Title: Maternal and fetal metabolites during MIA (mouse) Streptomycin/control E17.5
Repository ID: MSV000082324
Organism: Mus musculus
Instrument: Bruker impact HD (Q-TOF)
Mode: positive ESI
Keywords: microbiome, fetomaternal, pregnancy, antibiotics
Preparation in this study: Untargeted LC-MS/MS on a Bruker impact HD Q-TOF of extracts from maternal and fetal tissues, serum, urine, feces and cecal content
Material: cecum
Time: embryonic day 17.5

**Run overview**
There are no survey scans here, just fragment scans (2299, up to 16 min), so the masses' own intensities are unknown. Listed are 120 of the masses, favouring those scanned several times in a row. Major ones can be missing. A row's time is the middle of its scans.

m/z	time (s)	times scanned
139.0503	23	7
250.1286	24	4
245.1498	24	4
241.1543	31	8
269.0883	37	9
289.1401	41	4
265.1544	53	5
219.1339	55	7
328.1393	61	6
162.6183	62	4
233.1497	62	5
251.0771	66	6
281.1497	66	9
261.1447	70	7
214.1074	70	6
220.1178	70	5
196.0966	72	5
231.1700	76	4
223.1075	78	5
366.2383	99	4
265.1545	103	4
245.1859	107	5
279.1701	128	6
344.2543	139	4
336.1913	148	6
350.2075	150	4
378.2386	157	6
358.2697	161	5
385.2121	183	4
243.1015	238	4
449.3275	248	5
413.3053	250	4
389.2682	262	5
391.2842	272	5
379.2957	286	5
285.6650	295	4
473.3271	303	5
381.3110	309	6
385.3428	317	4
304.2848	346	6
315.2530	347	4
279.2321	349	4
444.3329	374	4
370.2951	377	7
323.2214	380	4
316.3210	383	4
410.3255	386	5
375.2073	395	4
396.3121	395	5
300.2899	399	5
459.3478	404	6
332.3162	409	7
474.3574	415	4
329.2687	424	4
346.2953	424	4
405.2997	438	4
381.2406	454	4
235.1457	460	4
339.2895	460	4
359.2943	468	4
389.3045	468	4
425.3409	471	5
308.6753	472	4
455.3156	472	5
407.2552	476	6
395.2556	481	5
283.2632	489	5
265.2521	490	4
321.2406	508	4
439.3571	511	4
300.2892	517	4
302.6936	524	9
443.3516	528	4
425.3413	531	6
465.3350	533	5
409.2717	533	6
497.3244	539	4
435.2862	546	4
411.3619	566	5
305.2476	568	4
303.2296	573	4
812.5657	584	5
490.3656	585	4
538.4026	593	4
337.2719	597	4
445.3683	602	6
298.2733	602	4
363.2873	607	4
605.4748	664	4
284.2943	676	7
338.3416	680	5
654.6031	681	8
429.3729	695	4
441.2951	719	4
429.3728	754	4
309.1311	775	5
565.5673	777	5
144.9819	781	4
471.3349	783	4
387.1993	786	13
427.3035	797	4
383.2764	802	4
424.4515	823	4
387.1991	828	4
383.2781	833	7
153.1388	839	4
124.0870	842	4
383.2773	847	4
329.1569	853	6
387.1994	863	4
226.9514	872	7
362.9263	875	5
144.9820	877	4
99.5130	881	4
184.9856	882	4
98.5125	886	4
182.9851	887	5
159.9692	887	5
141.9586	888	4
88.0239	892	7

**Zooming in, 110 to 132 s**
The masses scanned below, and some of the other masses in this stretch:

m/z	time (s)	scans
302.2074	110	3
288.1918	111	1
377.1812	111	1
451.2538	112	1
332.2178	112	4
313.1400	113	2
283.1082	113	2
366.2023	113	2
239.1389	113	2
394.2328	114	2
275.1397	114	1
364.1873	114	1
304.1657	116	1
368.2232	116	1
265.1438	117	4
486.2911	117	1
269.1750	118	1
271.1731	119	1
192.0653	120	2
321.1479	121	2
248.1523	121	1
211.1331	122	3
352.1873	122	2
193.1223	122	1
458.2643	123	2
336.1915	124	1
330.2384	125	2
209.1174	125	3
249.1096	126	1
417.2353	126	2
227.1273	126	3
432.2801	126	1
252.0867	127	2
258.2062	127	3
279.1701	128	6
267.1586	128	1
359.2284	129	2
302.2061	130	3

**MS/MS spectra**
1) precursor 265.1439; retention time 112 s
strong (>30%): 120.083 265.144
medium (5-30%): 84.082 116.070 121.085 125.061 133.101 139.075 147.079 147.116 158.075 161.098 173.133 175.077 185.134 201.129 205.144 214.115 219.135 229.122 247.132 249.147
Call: Precursor loses H2O to 247.132, 2 H2O to 229.122, CH2O2 + H2O to 201.129, C5H8O4 to 133.101. Low-mass fragments fit 173.133 C13H17+, 125.061 C7H9O2+, 116.070 C5H10NO2+, 84.082 C5H10N+. Commonly read as 84.082 (lysine or pipecolate immonium), though other structures fit. No confident formula. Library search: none.

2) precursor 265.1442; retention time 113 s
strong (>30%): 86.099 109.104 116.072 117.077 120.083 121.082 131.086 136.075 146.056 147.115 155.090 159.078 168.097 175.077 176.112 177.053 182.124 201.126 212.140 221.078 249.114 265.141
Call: Best ion formula, uncertain: C15H21O4+. Some main peaks are unassigned, so the spectrum may be mixed.

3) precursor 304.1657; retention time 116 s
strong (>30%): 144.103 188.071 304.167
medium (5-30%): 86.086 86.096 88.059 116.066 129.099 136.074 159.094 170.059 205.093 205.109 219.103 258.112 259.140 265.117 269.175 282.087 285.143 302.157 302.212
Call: [M+H]+ of C16H21N3O3; a weak lead is Val-trp, CC(C)C(N)C(=O)NC(Cc1c[nH]c2ccccc12)C(=O)O or something close to it.

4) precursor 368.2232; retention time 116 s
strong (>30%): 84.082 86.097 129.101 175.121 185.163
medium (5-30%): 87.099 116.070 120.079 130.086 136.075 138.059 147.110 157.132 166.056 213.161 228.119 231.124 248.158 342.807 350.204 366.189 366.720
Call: Low-mass fragments fit 116.070 C5H10NO2+, 86.097 C5H12N+, 84.082 C5H10N+. Commonly read as 86.097 (leucine or isoleucine immonium), 84.082 (lysine or pipecolate immonium), though other structures fit. No confident formula. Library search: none.

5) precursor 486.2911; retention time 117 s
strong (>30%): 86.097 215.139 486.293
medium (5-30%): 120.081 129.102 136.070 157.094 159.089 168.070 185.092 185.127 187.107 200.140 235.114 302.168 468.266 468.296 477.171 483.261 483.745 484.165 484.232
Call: Low-mass fragments fit 120.081 C8H10N+, 86.097 C5H12N+. Commonly read as 86.097 (leucine or isoleucine immonium), though other structures fit. No confident formula. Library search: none.

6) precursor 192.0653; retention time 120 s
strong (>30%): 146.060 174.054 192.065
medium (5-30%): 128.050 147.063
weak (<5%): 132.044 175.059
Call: [M+H]+ of C10H9NO3; a weak lead is (2-oxo-2,3-dihydro-1H-indol-3-yl)acetic acid, O=C(O)CC1C(O)=Nc2ccccc21 or something close to it. Likely class: Indoles and derivatives.
Structure candidates for C10H9NO3 [M+H]+, most likely first:
(2-oxo-2,3-dihydro-1H-indol-3-yl)acetic acid, O=C(O)CC1C(O)=Nc2ccccc21, p=39%
4-hydroxy-1,2-dihydroquinoline-2-carboxylic acid, O=C(O)C1C=C(O)c2ccccc2N1, p=3%
other, p=58%
Peak formulas, by exact mass:
m/z 128.050 C9H6N+ (loss of CH2O2 + H2O)
m/z 146.060 C9H8NO+ (loss of CH2O2)
m/z 174.054 C10H8NO2+ (loss of H2O)
m/z 192.065 precursor

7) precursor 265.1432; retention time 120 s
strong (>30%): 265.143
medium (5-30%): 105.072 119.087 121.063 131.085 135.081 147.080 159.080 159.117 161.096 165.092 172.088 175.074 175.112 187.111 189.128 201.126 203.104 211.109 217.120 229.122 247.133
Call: Precursor loses H2O to 247.133, 2 H2O to 229.122, CH2O2 + H2O to 201.126. Low-mass fragments fit 159.117 C12H15+, 131.085 C10H11+. No confident formula. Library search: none.

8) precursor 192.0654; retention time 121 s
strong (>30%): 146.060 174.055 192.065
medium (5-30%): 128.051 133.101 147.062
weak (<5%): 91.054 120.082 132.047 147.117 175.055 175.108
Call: [M+H]+ of C10H9NO3; a weak lead is (2-oxo-2,3-dihydro-1H-indol-3-yl)acetic acid, O=C(O)CC1C(O)=Nc2ccccc21 or something close to it. Likely class: Indoles and derivatives.
Structure candidates for C10H9NO3 [M+H]+, most likely first:
(2-oxo-2,3-dihydro-1H-indol-3-yl)acetic acid, O=C(O)CC1C(O)=Nc2ccccc21, p=39%
4-hydroxy-1,2-dihydroquinoline-2-carboxylic acid, O=C(O)C1C=C(O)c2ccccc2N1, p=3%
other, p=58%
Peak formulas, by exact mass:
m/z 146.060 C9H8NO+ (loss of CH2O2)
m/z 174.055 C10H8NO2+ (loss of H2O)
m/z 192.065 precursor

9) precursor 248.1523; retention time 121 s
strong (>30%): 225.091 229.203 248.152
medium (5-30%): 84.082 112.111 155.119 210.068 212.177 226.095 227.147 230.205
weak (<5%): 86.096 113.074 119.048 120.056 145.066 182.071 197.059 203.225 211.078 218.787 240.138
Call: Low-mass fragments fit 155.119 C8H15N2O+, 112.111 C7H14N+, 84.082 C5H10N+. No confident formula. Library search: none.

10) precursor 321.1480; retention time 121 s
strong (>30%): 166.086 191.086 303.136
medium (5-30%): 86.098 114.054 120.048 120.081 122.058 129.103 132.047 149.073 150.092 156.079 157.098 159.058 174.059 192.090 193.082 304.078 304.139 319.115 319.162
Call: Best ion formula, uncertain: C13H25N2O5S+.
Peak formulas, by exact mass:
m/z 114.054 C5H8NO2+
m/z 120.048 C4H10NOS+
m/z 120.081 C8H10N+
m/z 129.103 C6H13N2O+
m/z 132.047 C5H10NOS+
m/z 150.092 C9H12NO+
m/z 157.098 C7H13N2O2+
m/z 159.058 C6H11N2OS+
m/z 166.086 C9H12NO2+
m/z 174.059 C7H12NO2S+
m/z 191.086 C7H15N2O2S+
m/z 193.082 C6H13N2O5+
m/z 303.136 C13H23N2O4S+ (loss of H2O)

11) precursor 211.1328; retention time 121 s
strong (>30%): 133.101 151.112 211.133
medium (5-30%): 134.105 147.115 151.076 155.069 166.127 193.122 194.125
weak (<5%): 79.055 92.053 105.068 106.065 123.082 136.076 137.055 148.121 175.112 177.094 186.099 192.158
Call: Likely Jasmonic acid, CCC=CCC1C(=O)CCC1CC(=O)O (C12H18O3, [M+H]+). A better scan would help confirm this.
Structure candidates for C12H18O3 [M+H]+, most likely first:
Jasmonic acid, CCC=CCC1C(=O)CCC1CC(=O)O, p=74%
other, p=26%
Peak formulas, by exact mass:
m/z 79.055 C6H7+
m/z 123.082 C8H11O+ (loss of C4H8O2)
m/z 133.101 C10H13+ (loss of C2H6O3)
m/z 151.076 C9H11O2+ (loss of C3H8O)
m/z 151.112 C10H15O+ (*C1CCC(=O)C1CC=CCC)
m/z 175.112 C12H15O+ (loss of 2 H2O)
m/z 193.122 C12H17O2+ (loss of H2O)
m/z 211.133 precursor

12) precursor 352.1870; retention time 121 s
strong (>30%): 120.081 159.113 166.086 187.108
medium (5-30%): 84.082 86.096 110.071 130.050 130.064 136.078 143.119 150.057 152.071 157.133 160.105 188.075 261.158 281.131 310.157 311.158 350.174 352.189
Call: C17H26N3O5+; most likely C17H25N3O5 as [M+H]+. No structure assigned.
Structure candidates for C17H25N3O5 [M+H]+, most likely first:
Ser-Val-Phe, CC(C)C(NC(=O)C(N)CO)C(=O)NC(Cc1ccccc1)C(=O)O, p=32%
CC(C)C(NC(=O)C(O)CN)C(=O)NC(Cc1ccccc1)C(=O)O, p=12%
other, p=56%
Peak formulas, by exact mass:
m/z 86.096 C5H12N+
m/z 110.071 C5H8N3+
m/z 120.081 C8H10N+
m/z 130.050 C5H8NO3+
m/z 130.064 C9H8N+
m/z 143.119 C7H15N2O+
m/z 152.071 C8H10NO2+
m/z 157.133 C8H17N2O+
m/z 159.113 C7H15N2O2+
m/z 166.086 C9H12NO2+
m/z 187.108 C8H15N2O3+
m/z 281.131 C17H17N2O2+
m/z 311.158 C15H23N2O5+ (loss of C2H3N)
m/z 352.189 precursor

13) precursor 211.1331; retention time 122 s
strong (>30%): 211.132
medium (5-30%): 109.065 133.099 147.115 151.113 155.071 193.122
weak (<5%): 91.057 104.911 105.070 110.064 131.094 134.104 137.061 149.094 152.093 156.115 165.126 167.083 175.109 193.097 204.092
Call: Composition C12H19O3+; not identified further. A better scan would help confirm this.

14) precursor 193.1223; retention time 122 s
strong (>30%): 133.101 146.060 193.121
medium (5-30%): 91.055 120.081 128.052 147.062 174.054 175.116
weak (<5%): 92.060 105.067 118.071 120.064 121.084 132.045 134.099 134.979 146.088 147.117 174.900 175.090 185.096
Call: Best ion formula, uncertain: C12H17O2+. A better scan would help confirm this. Some main peaks are unassigned, so the spectrum may be mixed.

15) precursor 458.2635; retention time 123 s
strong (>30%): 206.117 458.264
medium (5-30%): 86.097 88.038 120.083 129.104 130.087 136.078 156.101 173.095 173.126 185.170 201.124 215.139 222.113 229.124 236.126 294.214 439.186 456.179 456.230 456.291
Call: C25H36N3O5+; most likely C25H35N3O5 as [M+H]+. No structure assigned. A better scan would help confirm this.
Structure candidates for C25H35N3O5 [M+H]+, most likely first:
O=C(CCc1ccc(O)c(O)c1)NCCCCNCCCNC(=O)CCc1cccc(O)c1 (in silico), p=13%
O=C(CCc1ccc(O)c(O)c1)NCCCCNCCCNC(=O)CCc1ccc(O)cc1 (in silico), p=3%
other, p=84%
Peak formulas, by exact mass:
m/z 86.097 C5H12N+
m/z 88.038 C3H6NO2+
m/z 130.087 C6H12NO2+
m/z 156.101 C8H14NO2+
m/z 201.124 C9H17N2O3+
m/z 206.117 C12H16NO2+
m/z 215.139 C10H19N2O3+
m/z 222.113 C12H16NO3+
m/z 229.124 C15H17O2+
m/z 236.126 C8H18N3O5+
m/z 458.264 precursor

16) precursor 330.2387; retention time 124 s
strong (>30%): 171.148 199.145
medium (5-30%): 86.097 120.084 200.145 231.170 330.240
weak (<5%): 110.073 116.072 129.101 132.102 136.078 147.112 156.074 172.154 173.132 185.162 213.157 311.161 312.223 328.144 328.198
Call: C16H32N3O4+; most likely C16H31N3O4 as [M+H]+. No structure assigned.
Structure candidates for C16H31N3O4 [M+H]+, most likely first:
Val-Val-Ile, CCC(C)C(NC(=O)C(NC(=O)C(N)C(C)C)C(C)C)C(=O)O, p=16%
Val-Val-Leu, CC(C)CC(NC(=O)C(NC(=O)C(N)C(C)C)C(C)C)C(=O)O, p=12%
other, p=72%
Peak formulas, by exact mass:
m/z 86.097 C5H12N+
m/z 132.102 C6H14NO2+
m/z 171.148 C9H19N2O+
m/z 199.145 C10H19N2O2+
m/z 200.145 C14H18N+
m/z 231.170 C11H23N2O3+ (loss of C5H9NO)
m/z 330.240 precursor

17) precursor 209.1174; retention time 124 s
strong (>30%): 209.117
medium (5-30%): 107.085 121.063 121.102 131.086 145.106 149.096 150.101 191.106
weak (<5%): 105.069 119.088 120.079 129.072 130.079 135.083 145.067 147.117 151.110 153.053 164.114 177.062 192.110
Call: Composition C12H17O3+; not identified further.
Structure candidates for C12H16O3 [M+H]+, most likely first:
Oudenone, CCCC1CCC(=C2C(=O)CCC2=O)O1, p=10%
COC1=C2CCCC(=O)C2(C)CCC1=O, p=5%
other, p=85%
Peak formulas, by exact mass:
m/z 105.069 C8H9+
m/z 107.085 C8H11+
m/z 121.102 C9H13+ (loss of C3H4O3)
m/z 131.086 C10H11+ (loss of C2H6O3)
m/z 147.117 C11H15+ (loss of CH2O3)
m/z 149.096 C10H13O+ (loss of C2H4O2)
m/z 191.106 C12H15O2+ (loss of H2O)
m/z 209.117 precursor

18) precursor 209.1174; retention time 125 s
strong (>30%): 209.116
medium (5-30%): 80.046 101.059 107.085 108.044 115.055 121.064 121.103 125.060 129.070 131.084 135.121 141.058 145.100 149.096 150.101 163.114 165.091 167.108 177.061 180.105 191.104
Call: Precursor loses C2H4O2 to 149.096, CH2O2 + H2O to 145.100. No confident formula. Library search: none.

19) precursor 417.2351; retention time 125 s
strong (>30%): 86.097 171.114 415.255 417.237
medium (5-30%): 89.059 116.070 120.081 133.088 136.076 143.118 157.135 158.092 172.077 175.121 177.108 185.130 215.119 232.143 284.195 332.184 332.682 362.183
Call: Low-mass fragments fit 157.135 C8H17N2O+, 120.081 C8H10N+, 116.070 C5H10NO2+, 89.059 C4H9O2+, 86.097 C5H12N+. Commonly read as 120.081 (phenylalanine immonium), 89.059 (polyethylene glycol unit), 86.097 (leucine or isoleucine immonium), though other structures fit. No confident formula. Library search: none.

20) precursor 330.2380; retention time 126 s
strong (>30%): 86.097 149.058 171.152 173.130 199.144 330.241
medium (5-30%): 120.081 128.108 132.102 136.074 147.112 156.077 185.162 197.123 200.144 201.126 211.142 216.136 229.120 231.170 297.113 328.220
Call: C16H32N3O4+; most likely C16H31N3O4 as [M+H]+. No structure assigned. A better scan would help confirm this.
Structure candidates for C16H31N3O4 [M+H]+, most likely first:
Val-Val-Ile, CCC(C)C(NC(=O)C(NC(=O)C(N)C(C)C)C(C)C)C(=O)O, p=15%
Val-Val-Leu, CC(C)CC(NC(=O)C(NC(=O)C(N)C(C)C)C(C)C)C(=O)O, p=11%
other, p=74%
Peak formulas, by exact mass:
m/z 86.097 C5H12N+
m/z 120.081 C8H10N+
m/z 128.108 C7H14NO+
m/z 132.102 C6H14NO2+
m/z 147.112 C6H15N2O2+
m/z 156.077 C6H10N3O2+
m/z 173.130 C8H17N2O2+
m/z 199.144 C10H19N2O2+
m/z 201.126 C14H17O+
m/z 211.142 C11H19N2O2+
m/z 229.120 C10H17N2O4+
m/z 231.170 C11H23N2O3+ (loss of C5H9NO)
m/z 330.241 precursor

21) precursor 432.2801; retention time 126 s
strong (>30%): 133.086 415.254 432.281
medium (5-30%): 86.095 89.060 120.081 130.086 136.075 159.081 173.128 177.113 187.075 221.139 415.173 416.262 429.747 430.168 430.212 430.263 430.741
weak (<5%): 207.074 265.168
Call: Likely Nonaethylene glycol, OCCOCCOCCOCCOCCOCCOCCOCCOCCO (C18H38O10, [M+NH4]+). Likely class: Organooxygen compounds.
Structure candidates for C18H38O10 [M+NH4]+, most likely first:
Nonaethylene glycol, OCCOCCOCCOCCOCCOCCOCCOCCOCCO, p=80%
other, p=20%
Peak formulas, by exact mass:
m/z 89.060 C4H9O2+ (*CCOCCO)
m/z 133.086 C6H13O3+ (*CCOCCOCCO)
m/z 159.081 C11H11O+
m/z 177.113 C8H17O4+ (*CCOCCOCCOCCO)
m/z 187.075 C12H11O2+
m/z 221.139 C10H21O5+ (*CCOCCOCCOCCOCCO)
m/z 415.254 C18H39O10+ (loss of NH3)
m/z 432.281 precursor

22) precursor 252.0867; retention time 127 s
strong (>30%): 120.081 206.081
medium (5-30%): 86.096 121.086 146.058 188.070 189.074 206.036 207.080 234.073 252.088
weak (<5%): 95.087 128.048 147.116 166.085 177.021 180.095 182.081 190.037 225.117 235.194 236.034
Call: Composition C12H14NO5+; not identified further.
Peak formulas, by exact mass:
m/z 120.081 C8H10N+
m/z 182.081 C9H12NO3+ (loss of C3H2O2)
m/z 188.070 C11H10NO2+ (loss of CH2O2 + H2O)
m/z 206.081 C11H12NO3+ (loss of CH2O2)
m/z 252.088 precursor

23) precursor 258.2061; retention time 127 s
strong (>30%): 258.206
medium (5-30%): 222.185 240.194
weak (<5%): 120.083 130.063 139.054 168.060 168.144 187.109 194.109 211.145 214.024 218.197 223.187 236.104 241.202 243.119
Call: C14H28NO3+; most likely C14H27NO3 as [M+H]+. No structure assigned.
Structure candidates for C14H27NO3 [M+H]+, most likely first:
CC1NC(CCCCCCCC(=O)O)CCC1O, p=21%
other, p=79%
Peak formulas, by exact mass:
m/z 222.185 C14H24NO+ (loss of 2 H2O)
m/z 240.194 C14H26NO2+ (loss of H2O)
m/z 258.206 precursor

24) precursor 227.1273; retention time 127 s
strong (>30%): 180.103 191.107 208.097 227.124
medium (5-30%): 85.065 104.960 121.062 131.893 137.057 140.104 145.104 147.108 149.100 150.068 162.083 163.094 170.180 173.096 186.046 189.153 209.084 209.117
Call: Precursor loses H2O to 209.117, 2 H2O to 191.107, 3 H2O to 173.096. No confident formula. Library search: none.

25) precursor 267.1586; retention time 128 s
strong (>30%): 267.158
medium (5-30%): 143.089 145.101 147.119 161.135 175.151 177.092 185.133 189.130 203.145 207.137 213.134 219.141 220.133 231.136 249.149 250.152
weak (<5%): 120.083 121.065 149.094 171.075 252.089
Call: Precursor loses H2O to 249.149, 2 H2O to 231.136, C2H4O2 to 207.137. Low-mass fragments fit 145.101 C11H13+. No confident formula. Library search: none.

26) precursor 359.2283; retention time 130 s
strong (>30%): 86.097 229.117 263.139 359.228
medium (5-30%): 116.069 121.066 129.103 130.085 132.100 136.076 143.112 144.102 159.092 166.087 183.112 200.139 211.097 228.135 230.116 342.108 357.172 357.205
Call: Best ion formula, uncertain: C16H31N4O5+.
Structure candidates for C16H30N4O5 [M+H]+, most likely first:
Ile-Asn-Leu, CCC(C)C(N)C(=O)NC(CC(N)=O)C(=O)NC(CC(C)C)C(=O)O, p=15%
Leu-Asn-Ile, CCC(C)C(NC(=O)C(CC(N)=O)NC(=O)C(N)CC(C)C)C(=O)O, p=12%
Ile-Asn-Ile, CCC(C)C(N)C(=O)NC(CC(N)=O)C(=O)NC(C(=O)O)C(C)CC, p=12%
Leu-Asn-Leu, CC(C)CC(N)C(=O)NC(CC(N)=O)C(=O)NC(CC(C)C)C(=O)O, p=11%
other, p=50%
Peak formulas, by exact mass:
m/z 86.097 C5H12N+
m/z 121.066 C8H9O+
m/z 129.103 C6H13N2O+
m/z 136.076 C8H10NO+
m/z 144.102 C7H14NO2+
m/z 159.092 C10H11N2+
m/z 166.087 C9H12NO2+
m/z 183.112 C9H15N2O2+
m/z 200.139 C9H18N3O2+
m/z 211.097 C11H15O4+
m/z 228.135 C10H18N3O3+
m/z 229.117 C10H17N2O4+
m/z 263.139 C14H19N2O3+
m/z 359.228 precursor

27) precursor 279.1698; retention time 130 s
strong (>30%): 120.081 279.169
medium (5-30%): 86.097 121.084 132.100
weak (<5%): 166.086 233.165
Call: [M+H]+ of C15H22N2O3; a weak lead is H-Phe-Leu-OH, CC(C)CC(NC(=O)C(N)Cc1ccccc1)C(=O)O or something close to it.
Peak formulas, by exact mass:
m/z 86.097 C5H12N+
m/z 120.081 C8H10N+
m/z 279.169 precursor

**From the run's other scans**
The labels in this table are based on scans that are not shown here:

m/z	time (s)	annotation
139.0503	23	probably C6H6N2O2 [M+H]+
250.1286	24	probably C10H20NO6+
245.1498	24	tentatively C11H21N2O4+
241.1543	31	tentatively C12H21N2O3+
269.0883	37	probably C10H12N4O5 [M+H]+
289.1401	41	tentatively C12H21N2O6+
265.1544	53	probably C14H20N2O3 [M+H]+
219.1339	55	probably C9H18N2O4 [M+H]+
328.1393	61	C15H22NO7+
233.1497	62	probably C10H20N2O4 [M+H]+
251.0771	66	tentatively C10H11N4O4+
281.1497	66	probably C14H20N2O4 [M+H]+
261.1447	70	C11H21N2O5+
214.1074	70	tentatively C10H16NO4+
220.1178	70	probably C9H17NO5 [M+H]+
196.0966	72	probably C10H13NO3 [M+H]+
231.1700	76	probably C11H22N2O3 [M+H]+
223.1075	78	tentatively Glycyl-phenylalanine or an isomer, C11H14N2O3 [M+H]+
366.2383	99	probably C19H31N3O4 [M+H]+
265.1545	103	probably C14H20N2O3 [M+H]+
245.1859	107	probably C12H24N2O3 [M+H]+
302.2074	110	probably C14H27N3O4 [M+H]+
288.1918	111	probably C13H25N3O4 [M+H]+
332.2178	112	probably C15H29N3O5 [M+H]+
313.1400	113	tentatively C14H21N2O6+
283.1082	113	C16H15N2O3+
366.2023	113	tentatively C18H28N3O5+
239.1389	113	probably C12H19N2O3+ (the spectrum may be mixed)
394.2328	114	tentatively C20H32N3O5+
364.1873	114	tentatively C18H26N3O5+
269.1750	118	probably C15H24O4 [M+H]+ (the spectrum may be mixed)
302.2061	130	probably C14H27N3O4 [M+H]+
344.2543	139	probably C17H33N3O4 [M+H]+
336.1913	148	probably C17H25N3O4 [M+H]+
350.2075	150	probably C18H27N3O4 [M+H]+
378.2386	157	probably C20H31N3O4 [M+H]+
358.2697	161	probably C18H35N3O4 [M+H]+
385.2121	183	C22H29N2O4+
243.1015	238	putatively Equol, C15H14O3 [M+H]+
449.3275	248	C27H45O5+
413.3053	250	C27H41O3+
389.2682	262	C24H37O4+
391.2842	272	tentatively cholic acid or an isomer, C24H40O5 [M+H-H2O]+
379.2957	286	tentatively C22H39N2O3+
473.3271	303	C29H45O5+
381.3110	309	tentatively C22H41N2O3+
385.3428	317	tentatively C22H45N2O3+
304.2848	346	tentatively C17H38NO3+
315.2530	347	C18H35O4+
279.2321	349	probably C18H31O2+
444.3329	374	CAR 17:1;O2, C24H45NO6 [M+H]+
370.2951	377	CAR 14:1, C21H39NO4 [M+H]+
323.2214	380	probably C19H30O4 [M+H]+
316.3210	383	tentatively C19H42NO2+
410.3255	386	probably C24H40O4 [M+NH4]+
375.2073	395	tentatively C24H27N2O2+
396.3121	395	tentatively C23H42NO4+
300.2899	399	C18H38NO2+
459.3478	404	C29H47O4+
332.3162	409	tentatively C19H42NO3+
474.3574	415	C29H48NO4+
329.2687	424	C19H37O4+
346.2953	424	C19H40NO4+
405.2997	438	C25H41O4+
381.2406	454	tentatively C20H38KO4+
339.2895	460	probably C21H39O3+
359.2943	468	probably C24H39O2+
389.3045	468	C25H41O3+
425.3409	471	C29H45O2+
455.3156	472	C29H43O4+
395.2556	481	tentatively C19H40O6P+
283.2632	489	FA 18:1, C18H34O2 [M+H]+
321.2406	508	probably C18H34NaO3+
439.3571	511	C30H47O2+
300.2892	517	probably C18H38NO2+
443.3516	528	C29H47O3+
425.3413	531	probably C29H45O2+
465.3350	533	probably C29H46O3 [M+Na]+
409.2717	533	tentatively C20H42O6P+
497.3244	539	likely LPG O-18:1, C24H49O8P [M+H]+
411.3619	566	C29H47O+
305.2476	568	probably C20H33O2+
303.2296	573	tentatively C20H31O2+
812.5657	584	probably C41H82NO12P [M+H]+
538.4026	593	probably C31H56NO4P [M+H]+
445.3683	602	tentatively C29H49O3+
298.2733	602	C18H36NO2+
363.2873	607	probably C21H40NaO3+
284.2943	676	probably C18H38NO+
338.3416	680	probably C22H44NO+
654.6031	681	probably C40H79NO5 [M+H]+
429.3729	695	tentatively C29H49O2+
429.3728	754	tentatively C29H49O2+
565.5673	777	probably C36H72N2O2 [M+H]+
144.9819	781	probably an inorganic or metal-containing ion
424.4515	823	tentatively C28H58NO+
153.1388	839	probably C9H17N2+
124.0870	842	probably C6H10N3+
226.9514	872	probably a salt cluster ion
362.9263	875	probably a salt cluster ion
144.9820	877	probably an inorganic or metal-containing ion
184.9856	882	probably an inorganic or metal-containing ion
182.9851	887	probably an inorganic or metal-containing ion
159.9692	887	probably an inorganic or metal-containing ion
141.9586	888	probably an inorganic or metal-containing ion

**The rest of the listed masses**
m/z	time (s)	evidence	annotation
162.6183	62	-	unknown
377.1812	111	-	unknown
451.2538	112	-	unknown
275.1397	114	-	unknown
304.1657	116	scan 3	tentatively Val-trp or an isomer, C16H21N3O3 [M+H]+
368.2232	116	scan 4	unknown
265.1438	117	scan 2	tentatively C15H21O4+ (the spectrum may be mixed)
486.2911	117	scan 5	unknown
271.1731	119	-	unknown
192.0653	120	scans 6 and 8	tentatively (2-oxo-2,3-dihydro-1H-indol-3-yl)acetic acid or an isomer, C10H9NO3 [M+H]+
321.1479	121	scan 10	tentatively C13H25N2O5S+
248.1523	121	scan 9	unknown
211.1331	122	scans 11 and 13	likely Jasmonic acid, C12H18O3 [M+H]+
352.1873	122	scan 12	probably C17H25N3O5 [M+H]+
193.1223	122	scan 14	tentatively C12H17O2+ (the spectrum may be mixed)
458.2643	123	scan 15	probably C25H35N3O5 [M+H]+
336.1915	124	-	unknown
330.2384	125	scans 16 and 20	probably C16H31N3O4 [M+H]+
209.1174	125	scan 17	C12H17O3+
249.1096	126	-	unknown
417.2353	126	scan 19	unknown
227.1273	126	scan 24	unknown
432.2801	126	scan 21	likely Nonaethylene glycol, C18H38O10 [M+NH4]+, usually a lab contaminant
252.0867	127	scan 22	C12H14NO5+
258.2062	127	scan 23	probably C14H27NO3 [M+H]+
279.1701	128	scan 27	tentatively H-Phe-Leu-OH or an isomer, C15H22N2O3 [M+H]+
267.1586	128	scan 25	unknown
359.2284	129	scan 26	tentatively C16H31N4O5+
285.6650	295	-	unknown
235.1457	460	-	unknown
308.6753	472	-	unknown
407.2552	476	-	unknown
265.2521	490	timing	probably [M+H-H2O]+ of the molecule that gives 283.2632 (FA 18:1)
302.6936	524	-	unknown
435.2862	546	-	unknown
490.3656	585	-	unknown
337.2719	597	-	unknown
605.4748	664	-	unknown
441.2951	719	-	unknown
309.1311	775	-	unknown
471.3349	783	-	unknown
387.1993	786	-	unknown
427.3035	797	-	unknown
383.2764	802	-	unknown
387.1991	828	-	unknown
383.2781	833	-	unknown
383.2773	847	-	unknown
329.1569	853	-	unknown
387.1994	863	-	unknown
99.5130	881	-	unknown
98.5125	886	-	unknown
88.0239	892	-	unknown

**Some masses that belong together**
- At 489 s, 2 masses probably come from one molecule, FA 18:1 (C18H34O2): 283.2632 [M+H]+ and 265.2521 [M+H-H2O]+.